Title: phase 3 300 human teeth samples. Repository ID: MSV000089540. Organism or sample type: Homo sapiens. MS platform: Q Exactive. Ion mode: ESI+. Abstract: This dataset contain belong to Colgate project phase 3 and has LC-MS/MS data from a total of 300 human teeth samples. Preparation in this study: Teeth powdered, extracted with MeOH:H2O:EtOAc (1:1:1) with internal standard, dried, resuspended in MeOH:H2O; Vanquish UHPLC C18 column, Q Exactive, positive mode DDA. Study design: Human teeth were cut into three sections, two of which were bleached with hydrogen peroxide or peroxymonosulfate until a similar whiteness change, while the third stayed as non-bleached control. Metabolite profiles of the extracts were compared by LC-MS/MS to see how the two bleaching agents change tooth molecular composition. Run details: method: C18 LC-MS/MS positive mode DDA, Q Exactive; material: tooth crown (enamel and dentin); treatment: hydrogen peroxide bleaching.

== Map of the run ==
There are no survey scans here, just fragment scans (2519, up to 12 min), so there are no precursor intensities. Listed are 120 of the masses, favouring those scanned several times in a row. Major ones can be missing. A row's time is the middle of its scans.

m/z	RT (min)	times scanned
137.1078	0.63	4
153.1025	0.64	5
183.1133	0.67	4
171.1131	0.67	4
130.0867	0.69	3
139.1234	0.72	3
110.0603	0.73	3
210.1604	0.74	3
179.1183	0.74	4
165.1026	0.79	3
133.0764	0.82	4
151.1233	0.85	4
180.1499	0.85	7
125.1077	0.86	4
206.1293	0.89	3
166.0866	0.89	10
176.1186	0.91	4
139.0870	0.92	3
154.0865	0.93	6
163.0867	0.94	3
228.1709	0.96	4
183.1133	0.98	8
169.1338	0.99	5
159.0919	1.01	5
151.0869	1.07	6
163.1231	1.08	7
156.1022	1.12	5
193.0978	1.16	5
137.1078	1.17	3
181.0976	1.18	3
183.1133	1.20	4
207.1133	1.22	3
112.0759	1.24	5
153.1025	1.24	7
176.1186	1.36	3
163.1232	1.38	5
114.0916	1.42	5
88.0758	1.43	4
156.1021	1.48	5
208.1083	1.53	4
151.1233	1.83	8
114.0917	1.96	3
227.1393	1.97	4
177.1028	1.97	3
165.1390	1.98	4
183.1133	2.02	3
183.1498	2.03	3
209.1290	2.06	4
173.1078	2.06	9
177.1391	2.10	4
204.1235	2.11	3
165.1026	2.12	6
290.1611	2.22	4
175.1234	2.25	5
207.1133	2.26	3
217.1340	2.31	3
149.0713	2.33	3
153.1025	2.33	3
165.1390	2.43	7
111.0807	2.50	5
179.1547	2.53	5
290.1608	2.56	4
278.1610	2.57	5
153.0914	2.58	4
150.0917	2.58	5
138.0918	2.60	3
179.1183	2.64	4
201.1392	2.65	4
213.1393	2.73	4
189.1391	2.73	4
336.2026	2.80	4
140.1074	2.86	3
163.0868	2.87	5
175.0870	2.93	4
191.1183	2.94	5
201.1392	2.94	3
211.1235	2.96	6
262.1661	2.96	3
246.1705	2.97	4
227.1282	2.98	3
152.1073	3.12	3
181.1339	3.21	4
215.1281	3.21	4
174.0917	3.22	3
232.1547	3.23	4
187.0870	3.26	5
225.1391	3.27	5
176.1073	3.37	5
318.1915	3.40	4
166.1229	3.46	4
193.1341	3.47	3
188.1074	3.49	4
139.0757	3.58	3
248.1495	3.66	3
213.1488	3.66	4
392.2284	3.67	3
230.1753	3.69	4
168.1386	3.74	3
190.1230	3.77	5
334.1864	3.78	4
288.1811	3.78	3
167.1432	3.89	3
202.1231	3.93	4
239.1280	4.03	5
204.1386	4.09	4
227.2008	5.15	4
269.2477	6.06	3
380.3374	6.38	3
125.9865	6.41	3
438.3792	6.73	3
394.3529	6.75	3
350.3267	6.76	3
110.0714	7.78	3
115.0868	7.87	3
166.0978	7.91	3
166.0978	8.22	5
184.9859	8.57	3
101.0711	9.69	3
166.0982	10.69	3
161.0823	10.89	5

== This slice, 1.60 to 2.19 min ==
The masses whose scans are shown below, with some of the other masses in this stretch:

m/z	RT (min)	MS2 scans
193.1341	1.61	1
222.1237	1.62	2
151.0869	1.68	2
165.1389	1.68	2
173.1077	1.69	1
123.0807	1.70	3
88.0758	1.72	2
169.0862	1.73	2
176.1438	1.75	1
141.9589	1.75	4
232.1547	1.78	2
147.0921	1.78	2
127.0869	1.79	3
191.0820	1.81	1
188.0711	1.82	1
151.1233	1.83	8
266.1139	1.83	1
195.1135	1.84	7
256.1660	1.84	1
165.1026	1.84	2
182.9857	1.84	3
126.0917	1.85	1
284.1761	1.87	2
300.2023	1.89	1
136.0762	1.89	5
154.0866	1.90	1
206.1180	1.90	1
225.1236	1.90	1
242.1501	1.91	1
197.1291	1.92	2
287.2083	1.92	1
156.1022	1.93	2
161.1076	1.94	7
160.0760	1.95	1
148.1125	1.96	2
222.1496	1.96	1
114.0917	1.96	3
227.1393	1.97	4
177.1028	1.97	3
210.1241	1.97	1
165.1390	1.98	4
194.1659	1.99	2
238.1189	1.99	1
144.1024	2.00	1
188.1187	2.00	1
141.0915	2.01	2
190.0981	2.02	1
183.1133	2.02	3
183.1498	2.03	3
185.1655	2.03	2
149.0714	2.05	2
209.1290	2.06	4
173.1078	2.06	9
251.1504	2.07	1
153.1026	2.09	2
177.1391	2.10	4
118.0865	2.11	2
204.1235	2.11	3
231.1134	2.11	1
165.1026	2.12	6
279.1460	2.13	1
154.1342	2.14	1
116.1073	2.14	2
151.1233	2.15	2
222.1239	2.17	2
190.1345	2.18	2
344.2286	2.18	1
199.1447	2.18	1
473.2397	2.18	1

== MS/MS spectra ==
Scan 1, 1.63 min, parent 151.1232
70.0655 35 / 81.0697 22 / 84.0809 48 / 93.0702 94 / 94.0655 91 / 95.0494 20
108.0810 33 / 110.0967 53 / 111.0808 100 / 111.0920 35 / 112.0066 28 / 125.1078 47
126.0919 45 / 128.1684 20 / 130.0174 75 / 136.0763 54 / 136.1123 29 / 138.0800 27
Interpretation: Ion formula probably C9H15N2+. (p = 0.55).
Peaks:
- 70.0655 C4H8N+ (C5H7N lost)
- 81.0697 C6H9+ (C3H6N2 lost)
- 84.0809 C5H10N+ (C4H5N lost)
- 93.0702 C7H9+ (C2H6N2 lost)
- 94.0655 C6H8N+ (C3H7N lost)
- 108.0810 C7H10N+ (C2H5N lost)
- 110.0967 C7H12N+ (C2H3N lost)
- 111.0920 C6H11N2+ (C3H4 lost)
- 125.1078 C7H13N2+ (C2H2 lost)

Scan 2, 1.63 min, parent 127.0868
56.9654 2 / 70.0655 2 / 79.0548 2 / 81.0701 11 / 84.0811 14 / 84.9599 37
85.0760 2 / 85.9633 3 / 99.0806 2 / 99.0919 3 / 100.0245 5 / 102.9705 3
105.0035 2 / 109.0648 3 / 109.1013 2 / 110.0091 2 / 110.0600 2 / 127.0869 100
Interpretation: Ion formula probably C6H11N2O+.

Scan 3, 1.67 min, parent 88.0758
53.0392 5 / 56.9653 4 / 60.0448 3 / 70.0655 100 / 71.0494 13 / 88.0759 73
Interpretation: C4H10NO+; most likely C4H9NO as [M+H]+. No structure assigned. (p = 0.86).
Peaks:
- 53.0392 C4H5+ (H2O + NH3 lost)
- 70.0655 C4H8N+ (H2O lost)
- 71.0494 C4H7O+ (NH3 lost)
- 88.0759 C4H10NO+ precursor
Structure candidates for C4H9NO [M+H]+, most likely first:
- 3-aminobut-3-en-2-ol, C=C(N)C(C)O (0.12)
- 1-aminobut-3-en-1-ol, C=CCC(N)O (0.04)
- 2-methylazetidin-2-ol, CC1(O)CCN1 (0.04)
- not listed (0.80)

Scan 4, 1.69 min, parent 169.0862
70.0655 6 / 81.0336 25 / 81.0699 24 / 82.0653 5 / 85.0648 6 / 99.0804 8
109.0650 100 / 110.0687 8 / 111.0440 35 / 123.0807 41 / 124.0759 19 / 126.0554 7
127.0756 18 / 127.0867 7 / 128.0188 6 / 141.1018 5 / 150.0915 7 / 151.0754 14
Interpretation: C9H13O3+; most likely C9H12O3 as [M+H]+. No structure assigned. (p = 0.93).
Peaks:
- 81.0336 C5H5O+ (C4H8O2 lost)
- 81.0699 C6H9+ (C3H4O3 lost)
- 85.0648 C5H9O+ (C4H4O2 lost)
- 99.0804 C6H11O+ (C3H2O2 lost)
- 109.0650 C7H9O+ (C2H4O2 lost)
- 111.0440 C6H7O2+ (C3H6O lost)
- 123.0807 C8H11O+ (CH2O2 lost)
- 127.0756 C7H11O2+ (C2H2O lost)
- 151.0754 C9H11O2+ (H2O lost)
Structure candidates for C9H12O3 [M+H]+, most likely first:
- 3-methyl-2-(3-oxobutyl)-2H-furan-5-one, CC(=O)CCC1OC(=O)C=C1C (0.40)
- 3,5-dimethyl-5-(2-oxopropyl)furan-2-one, CC(=O)CC1(C)C=C(C)C(=O)O1 (0.10)
- CC(=O)CCC1=C(C)COC1=O (in silico) (0.05)
- not listed (0.45)

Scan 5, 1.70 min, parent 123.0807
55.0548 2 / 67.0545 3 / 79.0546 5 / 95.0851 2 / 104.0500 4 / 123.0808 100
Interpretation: C8H11O+; most likely C8H10O as [M+H]+. No structure assigned. (p = 0.96).
Peaks:
- 55.0548 C4H7+ (C4H4O lost)
- 67.0545 C5H7+ (C3H4O lost)
- 79.0546 C6H7+ (C2H4O lost)
- 95.0851 C7H11+ (CO lost)
- 123.0808 C8H11O+ precursor

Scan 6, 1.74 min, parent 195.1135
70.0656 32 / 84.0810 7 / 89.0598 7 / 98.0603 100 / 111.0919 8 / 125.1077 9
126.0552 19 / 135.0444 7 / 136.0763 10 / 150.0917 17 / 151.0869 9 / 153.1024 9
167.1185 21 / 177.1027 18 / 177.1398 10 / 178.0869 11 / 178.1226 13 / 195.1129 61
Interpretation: Ion formula C10H15N2O2+; adduct and structure open. (p = 0.98).
Peaks:
- 70.0656 C4H8N+ (C6H7NO2 lost)
- 84.0810 C5H10N+ (C5H5NO2 lost)
- 98.0603 C5H8NO+ (C5H7NO lost)
- 111.0919 C6H11N2+ (C4H4O2 lost)
- 125.1077 C7H13N2+ (C3H2O2 lost)
- 126.0552 C6H8NO2+ (C4H7N lost)
- 135.0444 C8H7O2+ (C2H8N2 lost)
- 136.0763 C8H10NO+ (C2H5NO lost)
- 150.0917 C9H12NO+ (CH3NO lost)
- 151.0869 C8H11N2O+ (C2H4O lost)
- 153.1024 C8H13N2O+ (C2H2O lost)
- 167.1185 C9H15N2O+ (CO lost)
- 177.1027 C10H13N2O+ (H2O lost)
- 178.0869 C10H12NO2+ (NH3 lost)
- 195.1129 C10H15N2O2+ precursor

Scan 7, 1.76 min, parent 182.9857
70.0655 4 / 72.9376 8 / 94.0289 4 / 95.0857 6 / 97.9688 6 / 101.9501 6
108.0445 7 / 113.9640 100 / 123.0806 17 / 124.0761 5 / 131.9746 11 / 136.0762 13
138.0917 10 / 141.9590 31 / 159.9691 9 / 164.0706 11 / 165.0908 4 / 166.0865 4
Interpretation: Likely iron adduct ion: FeC5H7N2O2+. (p = 0.70)

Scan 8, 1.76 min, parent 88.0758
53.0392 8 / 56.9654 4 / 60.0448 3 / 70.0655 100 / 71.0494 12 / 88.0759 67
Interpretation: C4H10NO+; most likely C4H9NO as [M+H]+. No structure assigned. (p = 0.86).
Peaks:
- 53.0392 C4H5+ (H2O + NH3 lost)
- 70.0655 C4H8N+ (H2O lost)
- 71.0494 C4H7O+ (NH3 lost)
- 88.0759 C4H10NO+ precursor
Structure candidates for C4H9NO [M+H]+, most likely first:
- 3-aminobut-3-en-2-ol, C=C(N)C(C)O (0.12)
- 1-aminobut-3-en-1-ol, C=CCC(N)O (0.04)
- 2-methylazetidin-2-ol, CC1(O)CCN1 (0.04)
- not listed (0.80)

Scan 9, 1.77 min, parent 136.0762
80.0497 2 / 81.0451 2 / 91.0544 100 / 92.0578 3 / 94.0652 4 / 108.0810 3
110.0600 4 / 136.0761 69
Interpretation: Ion formula C8H10NO+; adduct and structure open. (p = 1.00). Class: Benzene and substituted derivatives.
Peaks:
- 91.0544 C7H7+ (CH3NO lost)
- 94.0652 C6H8N+ (C2H2O lost)
- 110.0600 C6H8NO+ (C2H2 lost)
- 136.0761 C8H10NO+ precursor

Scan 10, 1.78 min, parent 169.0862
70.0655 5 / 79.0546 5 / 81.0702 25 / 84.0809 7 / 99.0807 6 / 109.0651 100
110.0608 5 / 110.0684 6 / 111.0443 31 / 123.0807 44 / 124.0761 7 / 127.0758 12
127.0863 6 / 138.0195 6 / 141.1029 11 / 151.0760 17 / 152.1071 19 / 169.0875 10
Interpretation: Ion formula C9H13O3+; adduct and structure open. (p = 1.00).
Peaks:
- 79.0546 C6H7+ (C3H6O3 lost)
- 81.0702 C6H9+ (C3H4O3 lost)
- 99.0807 C6H11O+ (C3H2O2 lost)
- 109.0651 C7H9O+ (C2H4O2 lost)
- 111.0443 C6H7O2+ (C3H6O lost)
- 123.0807 C8H11O+ (CH2O2 lost)
- 127.0758 C7H11O2+ (C2H2O lost)
- 151.0760 C9H11O2+ (H2O lost)
- 169.0875 C9H13O3+ precursor

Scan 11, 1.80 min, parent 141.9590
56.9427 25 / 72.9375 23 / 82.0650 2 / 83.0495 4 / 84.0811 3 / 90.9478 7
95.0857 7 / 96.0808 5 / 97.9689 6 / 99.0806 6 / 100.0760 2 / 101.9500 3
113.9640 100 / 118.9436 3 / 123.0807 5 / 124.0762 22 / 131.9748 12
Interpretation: Likely iron adduct ion: FeC3H4NO2+. (p = 0.97)

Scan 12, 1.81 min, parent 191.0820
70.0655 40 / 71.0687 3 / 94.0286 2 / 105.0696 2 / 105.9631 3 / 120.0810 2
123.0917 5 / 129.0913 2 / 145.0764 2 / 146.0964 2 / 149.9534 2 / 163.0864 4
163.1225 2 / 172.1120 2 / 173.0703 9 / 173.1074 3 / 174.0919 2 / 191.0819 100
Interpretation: C10H11N2O2+; most likely C10H10N2O2 as [M+H]+. No structure assigned. This scan alone may not settle the call. (p = 0.74).
Peaks:
- 70.0655 C4H8N+ (C6H3NO2 lost)
- 94.0286 C5H4NO+ (C5H7NO lost)
- 105.0696 C8H9+ (C2H2N2O2 lost)
- 145.0764 C9H9N2+ (CH2O2 lost)
- 163.0864 C9H11N2O+ (CO lost)
- 191.0819 C10H11N2O2+ precursor

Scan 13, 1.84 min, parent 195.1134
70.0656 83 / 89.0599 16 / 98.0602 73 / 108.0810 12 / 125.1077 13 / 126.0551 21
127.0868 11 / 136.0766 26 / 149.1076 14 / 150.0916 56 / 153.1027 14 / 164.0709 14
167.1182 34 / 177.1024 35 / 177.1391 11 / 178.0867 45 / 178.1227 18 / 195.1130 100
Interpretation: Ion formula C10H15N2O2+; adduct and structure open. (p = 1.00).
Peaks:
- 70.0656 C4H8N+ (C6H7NO2 lost)
- 98.0602 C5H8NO+ (C5H7NO lost)
- 108.0810 C7H10N+ (C3H5NO2 lost)
- 125.1077 C7H13N2+ (C3H2O2 lost)
- 126.0551 C6H8NO2+ (C4H7N lost)
- 127.0868 C6H11N2O+ (C4H4O lost)
- 136.0766 C8H10NO+ (C2H5NO lost)
- 149.1076 C9H13N2+ (CH2O2 lost)
- 150.0916 C9H12NO+ (CH3NO lost)
- 153.1027 C8H13N2O+ (C2H2O lost)
- 164.0709 C9H10NO2+ (CH5N lost)
- 167.1182 C9H15N2O+ (CO lost)
- 177.1024 C10H13N2O+ (H2O lost)
- 178.0867 C10H12NO2+ (NH3 lost)
- 195.1130 C10H15N2O2+ precursor

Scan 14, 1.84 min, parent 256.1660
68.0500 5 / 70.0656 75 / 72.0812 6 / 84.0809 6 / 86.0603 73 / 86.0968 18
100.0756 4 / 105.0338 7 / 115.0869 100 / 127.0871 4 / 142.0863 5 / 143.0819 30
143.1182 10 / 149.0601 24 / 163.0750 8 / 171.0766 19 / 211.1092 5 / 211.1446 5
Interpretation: Ion formula probably C12H22N3O3+. (p = 0.82). Class: Carboxylic acids and derivatives.
Peaks:
- 68.0500 C4H6N+ (C8H16N2O3 lost)
- 70.0656 C4H8N+ (C8H14N2O3 lost)
- 72.0812 C4H10N+ (C8H12N2O3 lost)
- 84.0809 C5H10N+ (C7H12N2O3 lost)
- 86.0603 C4H8NO+ (C8H14N2O2 lost)
- 86.0968 C5H12N+ (C7H10N2O3 lost)
- 100.0756 C5H10NO+ (C7H12N2O2 lost)
- 105.0338 C7H5O+
- 115.0869 C5H11N2O+ (C7H11NO2 lost)
- 127.0871 C6H11N2O+ (C6H11NO2 lost)
- 142.0863 C7H12NO2+ (C5H10N2O lost)
- 143.0819 C6H11N2O2+ (C6H11NO lost)
- 143.1182 C7H15N2O+ (C5H7NO2 lost)
- 149.0601 C9H9O2+
- 163.0750 C10H11O2+
- 171.0766 C7H11N2O3+ (C5H11N lost)
- 211.1092 C10H15N2O3+ (C2H7N lost)
- 211.1446 C11H19N2O2+ (CH3NO lost)

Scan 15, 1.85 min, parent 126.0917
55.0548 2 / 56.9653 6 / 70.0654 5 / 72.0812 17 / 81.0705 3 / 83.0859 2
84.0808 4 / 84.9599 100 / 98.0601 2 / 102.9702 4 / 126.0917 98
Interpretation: Ion formula C7H12NO+; adduct and structure open. This scan alone may not settle the call.

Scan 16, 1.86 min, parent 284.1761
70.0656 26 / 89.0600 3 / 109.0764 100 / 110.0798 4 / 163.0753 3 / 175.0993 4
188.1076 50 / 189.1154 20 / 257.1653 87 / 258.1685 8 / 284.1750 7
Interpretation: Ion formula C17H22N3O+; adduct and structure open. (p = 0.96).
Peaks:
- 70.0656 C4H8N+
- 109.0764 C6H9N2+ (C11H13NO lost)
- 188.1076 C12H14NO+ (C5H8N2 lost)
- 189.1154 C12H15NO+•
- 257.1653 C16H21N2O+ (HCN lost)
- 284.1750 C17H22N3O+ precursor

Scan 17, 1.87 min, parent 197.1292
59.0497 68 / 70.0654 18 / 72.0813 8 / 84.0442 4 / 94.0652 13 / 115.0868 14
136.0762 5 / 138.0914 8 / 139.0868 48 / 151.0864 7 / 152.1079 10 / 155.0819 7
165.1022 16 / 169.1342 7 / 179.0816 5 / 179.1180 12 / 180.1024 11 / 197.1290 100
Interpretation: Ion formula probably C10H17N2O2+. (p = 0.75).
Peaks:
- 59.0497 C3H7O+ (C7H10N2O lost)
- 70.0654 C4H8N+ (C6H9NO2 lost)
- 72.0813 C4H10N+ (C6H7NO2 lost)
- 84.0442 C4H6NO+ (C6H11NO lost)
- 94.0652 C6H8N+ (C4H9NO2 lost)
- 115.0868 C5H11N2O+ (C5H6O lost)
- 136.0762 C8H10NO+ (C2H7NO lost)
- 138.0914 C8H12NO+ (C2H5NO lost)
- 139.0868 C7H11N2O+ (C3H6O lost)
- 151.0864 C8H11N2O+ (C2H6O lost)
- 152.1079 C9H14NO+ (CH3NO lost)
- 155.0819 C7H11N2O2+ (C3H6 lost)
- 165.1022 C9H13N2O+ (CH4O lost)
- 169.1342 C9H17N2O+ (CO lost)
- 179.1180 C10H15N2O+ (H2O lost)
- 180.1024 C10H14NO2+ (NH3 lost)
- 197.1290 C10H17N2O2+ precursor

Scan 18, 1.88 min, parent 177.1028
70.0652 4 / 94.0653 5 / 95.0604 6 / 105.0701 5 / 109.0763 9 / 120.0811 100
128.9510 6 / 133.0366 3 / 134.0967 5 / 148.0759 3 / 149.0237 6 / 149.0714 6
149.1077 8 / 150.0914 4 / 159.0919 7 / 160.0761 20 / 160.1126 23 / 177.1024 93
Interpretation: Ion formula C10H13N2O+; adduct and structure open. (p = 0.99).
Peaks:
- 70.0652 C4H8N+ (C6H5NO lost)
- 94.0653 C6H8N+ (C4H5NO lost)
- 95.0604 C5H7N2+ (C5H6O lost)
- 105.0701 C8H9+ (C2H4N2O lost)
- 109.0763 C6H9N2+ (C4H4O lost)
- 120.0811 C8H10N+ (C2H3NO lost)
- 134.0967 C9H12N+ (HNCO lost)
- 149.0714 C8H9N2O+ (C2H4 lost)
- 149.1077 C9H13N2+ (CO lost)
- 159.0919 C10H11N2+ (H2O lost)
- 160.0761 C10H10NO+ (NH3 lost)
- 177.1024 C10H13N2O+ precursor

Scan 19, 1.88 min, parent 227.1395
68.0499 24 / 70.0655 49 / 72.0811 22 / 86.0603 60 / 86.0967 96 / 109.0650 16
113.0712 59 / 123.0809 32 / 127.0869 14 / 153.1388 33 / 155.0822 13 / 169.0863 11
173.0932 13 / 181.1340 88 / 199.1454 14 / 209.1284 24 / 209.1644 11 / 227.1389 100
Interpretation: C11H19N2O3+; most likely C11H18N2O3 as [M+H]+. No structure assigned. (p = 0.98). Class: Carboxylic acids and derivatives.
Peaks:
- 68.0499 C4H6N+ (C7H13NO3 lost)
- 70.0655 C4H8N+ (C7H11NO3 lost)
- 72.0811 C4H10N+ (C7H9NO3 lost)
- 86.0603 C4H8NO+ (C7H11NO2 lost)
- 86.0967 C5H12N+ (C6H7NO3 lost)
- 109.0650 C7H9O+ (C4H10N2O2 lost)
- 113.0712 C5H9N2O+ (C6H10O2 lost)
- 123.0809 C8H11O+ (C3H8N2O2 lost)
- 127.0869 C6H11N2O+ (C5H8O2 lost)
- 153.1388 C9H17N2+ (C2H2O3 lost)
- 155.0822 C7H11N2O2+ (C4H8O lost)
- 169.0863 C9H13O3+ (C2H6N2 lost)
- 173.0932 C7H13N2O3+ (C4H6 lost)
- 181.1340 C10H17N2O+ (CH2O2 lost)
- 199.1454 C10H19N2O2+ (CO lost)
- 209.1284 C11H17N2O2+ (H2O lost)
- 227.1389 C11H19N2O3+ precursor

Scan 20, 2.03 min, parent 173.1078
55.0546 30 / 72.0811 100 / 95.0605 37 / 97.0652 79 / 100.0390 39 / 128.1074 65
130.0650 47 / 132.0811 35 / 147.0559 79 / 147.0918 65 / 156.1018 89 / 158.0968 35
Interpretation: Ion formula C11H13N2+; adduct and structure open. This scan alone may not settle the call. Some main peaks are unassigned, so the spectrum may be mixed.

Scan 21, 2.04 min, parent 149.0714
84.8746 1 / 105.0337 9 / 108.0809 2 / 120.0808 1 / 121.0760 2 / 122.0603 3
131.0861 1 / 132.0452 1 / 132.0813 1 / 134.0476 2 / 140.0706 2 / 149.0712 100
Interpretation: C8H9N2O+; most likely C8H8N2O as [M+H]+. No structure assigned. (p = 0.86).
Peaks:
- 105.0337 C7H5O+ (CH4N2 lost)
- 121.0760 C7H9N2+ (CO lost)
- 122.0603 C7H8NO+ (HCN lost)
- 132.0452 C8H6NO+ (NH3 lost)
- 134.0476 C7H6N2O+•
- 149.0712 C8H9N2O+ precursor

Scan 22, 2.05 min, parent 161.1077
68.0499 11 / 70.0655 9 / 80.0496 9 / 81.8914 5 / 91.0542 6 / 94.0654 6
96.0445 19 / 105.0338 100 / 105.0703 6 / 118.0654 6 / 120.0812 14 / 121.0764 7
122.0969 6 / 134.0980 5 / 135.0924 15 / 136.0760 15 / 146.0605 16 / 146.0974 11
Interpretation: Ion formula probably C10H13N2+. Some main peaks are unassigned, so the spectrum may be mixed.

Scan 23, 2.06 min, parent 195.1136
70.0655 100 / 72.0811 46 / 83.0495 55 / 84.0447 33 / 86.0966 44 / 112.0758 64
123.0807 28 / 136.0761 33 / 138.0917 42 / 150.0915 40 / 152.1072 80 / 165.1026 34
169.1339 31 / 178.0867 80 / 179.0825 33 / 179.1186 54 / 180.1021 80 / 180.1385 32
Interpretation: C10H15N2O2+; most likely C10H14N2O2 as [M+H]+. No structure assigned. (p = 0.72).
Peaks:
- 70.0655 C4H8N+ (C6H7NO2 lost)
- 72.0811 C4H10N+ (C6H5NO2 lost)
- 83.0495 C5H7O+ (C5H8N2O lost)
- 84.0447 C4H6NO+ (C6H9NO lost)
- 86.0966 C5H12N+ (C5H3NO2 lost)
- 112.0758 C6H10NO+ (C4H5NO lost)
- 123.0807 C8H11O+ (C2H4N2O lost)
- 136.0761 C8H10NO+ (C2H5NO lost)
- 138.0917 C8H12NO+ (C2H3NO lost)
- 150.0915 C9H12NO+ (CH3NO lost)
- 152.1072 C9H14NO+ (HNCO lost)
- 165.1026 C9H13N2O+ (CH2O lost)
- 178.0867 C10H12NO2+ (NH3 lost)
- 179.0825 C9H11N2O2+ (CH4 lost)

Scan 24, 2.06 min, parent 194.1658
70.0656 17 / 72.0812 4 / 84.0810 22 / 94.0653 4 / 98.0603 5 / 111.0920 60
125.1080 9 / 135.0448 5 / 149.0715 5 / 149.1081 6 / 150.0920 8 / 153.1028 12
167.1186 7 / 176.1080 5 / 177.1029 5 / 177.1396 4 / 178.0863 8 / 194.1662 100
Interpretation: Ion formula probably C11H20N3+. (p = 0.75).
Peaks:
- 70.0656 C4H8N+ (C7H12N2 lost)
- 72.0812 C4H10N+ (C7H10N2 lost)
- 84.0810 C5H10N+ (C6H10N2 lost)
- 94.0653 C6H8N+ (C5H12N2 lost)
- 111.0920 C6H11N2+ (C5H9N lost)
- 125.1080 C7H13N2+ (C4H7N lost)
- 149.1081 C9H13N2+ (C2H7N lost)
- 177.1396 C11H17N2+ (NH3 lost)
- 194.1662 C11H20N3+ precursor

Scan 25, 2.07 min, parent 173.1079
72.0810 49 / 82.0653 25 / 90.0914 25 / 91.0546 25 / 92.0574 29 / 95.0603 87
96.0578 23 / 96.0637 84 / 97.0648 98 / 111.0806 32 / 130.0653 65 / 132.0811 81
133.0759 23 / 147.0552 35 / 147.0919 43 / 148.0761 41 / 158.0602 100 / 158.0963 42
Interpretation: Ion formula probably C11H13N2+. This scan alone may not settle the call. Some main peaks are unassigned, so the spectrum may be mixed.

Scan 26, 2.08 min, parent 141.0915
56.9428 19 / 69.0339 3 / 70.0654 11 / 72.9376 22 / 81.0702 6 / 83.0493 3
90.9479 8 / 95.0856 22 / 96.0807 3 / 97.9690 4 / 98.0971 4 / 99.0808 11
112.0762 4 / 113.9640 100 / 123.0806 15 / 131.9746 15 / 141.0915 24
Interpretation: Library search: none. No formula scored well. Mass differences fit H2O to 123.0806, C2H2O to 99.0808, CH2O2 to 95.0856. Fragments with one fitting formula: 123.0806 C8H11O+, 99.0808 C6H11O+, 95.0856 C7H11+, 81.0702 C6H9+, 70.0654 C4H8N+.

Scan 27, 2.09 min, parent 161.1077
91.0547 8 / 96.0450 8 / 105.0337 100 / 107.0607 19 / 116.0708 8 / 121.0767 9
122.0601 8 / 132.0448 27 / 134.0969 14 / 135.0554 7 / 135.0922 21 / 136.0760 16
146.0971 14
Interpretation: Ion formula probably C10H13N2+. This scan alone may not settle the call. Some main peaks are unassigned, so the spectrum may be mixed.

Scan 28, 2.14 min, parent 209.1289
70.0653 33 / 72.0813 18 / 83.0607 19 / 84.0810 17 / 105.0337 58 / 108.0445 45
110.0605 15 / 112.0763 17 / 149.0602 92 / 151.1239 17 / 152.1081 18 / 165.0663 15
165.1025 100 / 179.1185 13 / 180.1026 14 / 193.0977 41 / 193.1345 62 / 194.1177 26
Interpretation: Ion formula C11H17N2O2+; adduct and structure open. This scan alone may not settle the call. (p = 0.95).
Peaks:
- 70.0653 C4H8N+ (C7H9NO2 lost)
- 72.0813 C4H10N+ (C7H7NO2 lost)
- 83.0607 C4H7N2+ (C7H10O2 lost)
- 84.0810 C5H10N+ (C6H7NO2 lost)
- 105.0337 C7H5O+ (C4H12N2O lost)
- 108.0445 C6H6NO+ (C5H11NO lost)
- 110.0605 C6H8NO+ (C5H9NO lost)
- 112.0763 C6H10NO+ (C5H7NO lost)
- 149.0602 C9H9O2+ (C2H8N2 lost)
- 151.1239 C9H15N2+ (C2H2O2 lost)
- 152.1081 C9H14NO+ (C2H3NO lost)
- 165.0663 C8H9N2O2+ (C3H8 lost)
- 165.1025 C9H13N2O+ (C2H4O lost)
- 179.1185 C10H15N2O+ (CH2O lost)
- 180.1026 C10H14NO2+ (CH3N lost)
- 193.0977 C10H13N2O2+ (CH4 lost)

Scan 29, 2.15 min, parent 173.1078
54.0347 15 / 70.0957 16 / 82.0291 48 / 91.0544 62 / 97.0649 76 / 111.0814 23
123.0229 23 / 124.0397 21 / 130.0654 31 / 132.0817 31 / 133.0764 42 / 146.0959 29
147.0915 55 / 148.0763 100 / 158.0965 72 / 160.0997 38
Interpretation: Ion formula probably C11H13N2+. This scan alone may not settle the call.

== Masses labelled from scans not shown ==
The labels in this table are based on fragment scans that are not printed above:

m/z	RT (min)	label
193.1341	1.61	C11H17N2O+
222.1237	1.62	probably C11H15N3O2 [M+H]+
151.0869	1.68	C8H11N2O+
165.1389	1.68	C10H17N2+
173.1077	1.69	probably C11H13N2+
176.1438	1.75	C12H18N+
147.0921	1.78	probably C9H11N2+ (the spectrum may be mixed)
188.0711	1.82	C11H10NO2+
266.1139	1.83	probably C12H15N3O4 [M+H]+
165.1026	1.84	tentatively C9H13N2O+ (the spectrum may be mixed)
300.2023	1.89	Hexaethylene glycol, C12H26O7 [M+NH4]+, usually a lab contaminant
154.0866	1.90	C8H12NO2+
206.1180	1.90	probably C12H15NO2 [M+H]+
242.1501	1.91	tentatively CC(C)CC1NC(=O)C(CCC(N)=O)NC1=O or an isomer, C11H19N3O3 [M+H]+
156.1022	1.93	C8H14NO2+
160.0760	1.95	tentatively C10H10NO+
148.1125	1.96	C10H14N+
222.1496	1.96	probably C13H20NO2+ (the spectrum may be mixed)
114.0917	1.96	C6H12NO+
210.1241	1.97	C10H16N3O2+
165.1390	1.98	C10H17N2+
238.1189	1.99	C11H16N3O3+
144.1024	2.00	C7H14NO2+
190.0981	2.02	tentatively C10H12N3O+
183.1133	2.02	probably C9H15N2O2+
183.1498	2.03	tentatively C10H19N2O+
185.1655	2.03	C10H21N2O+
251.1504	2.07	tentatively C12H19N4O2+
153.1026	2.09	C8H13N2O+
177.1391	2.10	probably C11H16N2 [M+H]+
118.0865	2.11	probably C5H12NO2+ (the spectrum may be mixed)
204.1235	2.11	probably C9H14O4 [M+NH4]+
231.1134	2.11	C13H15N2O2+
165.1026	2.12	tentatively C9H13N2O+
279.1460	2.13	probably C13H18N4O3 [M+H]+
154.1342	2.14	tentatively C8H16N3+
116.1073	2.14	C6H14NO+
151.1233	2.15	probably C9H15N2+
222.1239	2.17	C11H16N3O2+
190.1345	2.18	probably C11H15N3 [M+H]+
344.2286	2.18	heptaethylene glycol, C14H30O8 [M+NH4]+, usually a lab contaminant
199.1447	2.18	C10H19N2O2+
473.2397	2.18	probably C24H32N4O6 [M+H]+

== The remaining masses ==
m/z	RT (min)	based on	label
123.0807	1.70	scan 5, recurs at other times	probably C8H10O [M+H]+ (perhaps background, or a peak's tail)
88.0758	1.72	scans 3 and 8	probably C4H9NO [M+H]+
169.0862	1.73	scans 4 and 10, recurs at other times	probably C9H12O3 [M+H]+ (perhaps background, or a peak's tail)
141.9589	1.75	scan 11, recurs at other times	probably an iron adduct ion (perhaps background, or a peak's tail)
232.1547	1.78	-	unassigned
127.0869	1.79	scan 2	tentatively C6H11N2O+
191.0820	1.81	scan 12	probably C10H10N2O2 [M+H]+
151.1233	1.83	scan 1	tentatively C9H15N2+
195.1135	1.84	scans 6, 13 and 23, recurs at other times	probably C10H14N2O2 [M+H]+ (perhaps background, or a peak's tail)
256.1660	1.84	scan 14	tentatively C12H22N3O3+
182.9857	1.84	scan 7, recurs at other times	probably an iron adduct ion (perhaps background, or a peak's tail)
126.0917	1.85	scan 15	probably C7H12NO+
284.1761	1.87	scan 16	C17H22N3O+
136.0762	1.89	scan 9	C8H10NO+
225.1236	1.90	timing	probably [M+H-NH3]+ of the molecule that gives 242.1501 (tentatively CC(C)CC1NC(=O)C(CCC(N)=O)NC1=O or an isomer)
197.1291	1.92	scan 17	tentatively C10H17N2O2+
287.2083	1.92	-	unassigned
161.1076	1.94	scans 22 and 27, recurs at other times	tentatively C10H13N2+ (the spectrum may be mixed) (perhaps background, or a peak's tail)
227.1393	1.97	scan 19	probably C11H18N2O3 [M+H]+
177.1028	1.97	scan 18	C10H13N2O+
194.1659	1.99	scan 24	tentatively C11H20N3+
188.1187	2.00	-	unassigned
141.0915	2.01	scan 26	unassigned
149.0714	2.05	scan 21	probably C8H8N2O [M+H]+
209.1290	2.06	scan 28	probably C11H17N2O2+
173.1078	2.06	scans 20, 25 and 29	probably C11H13N2+ (the spectrum may be mixed)

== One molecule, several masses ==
- At 1.91 min, 2 masses probably come from one molecule, tentatively CC(C)CC1NC(=O)C(CCC(N)=O)NC1=O or an isomer (C11H19N3O3): 242.1501 [M+H]+ and 225.1236 [M+H-NH3]+.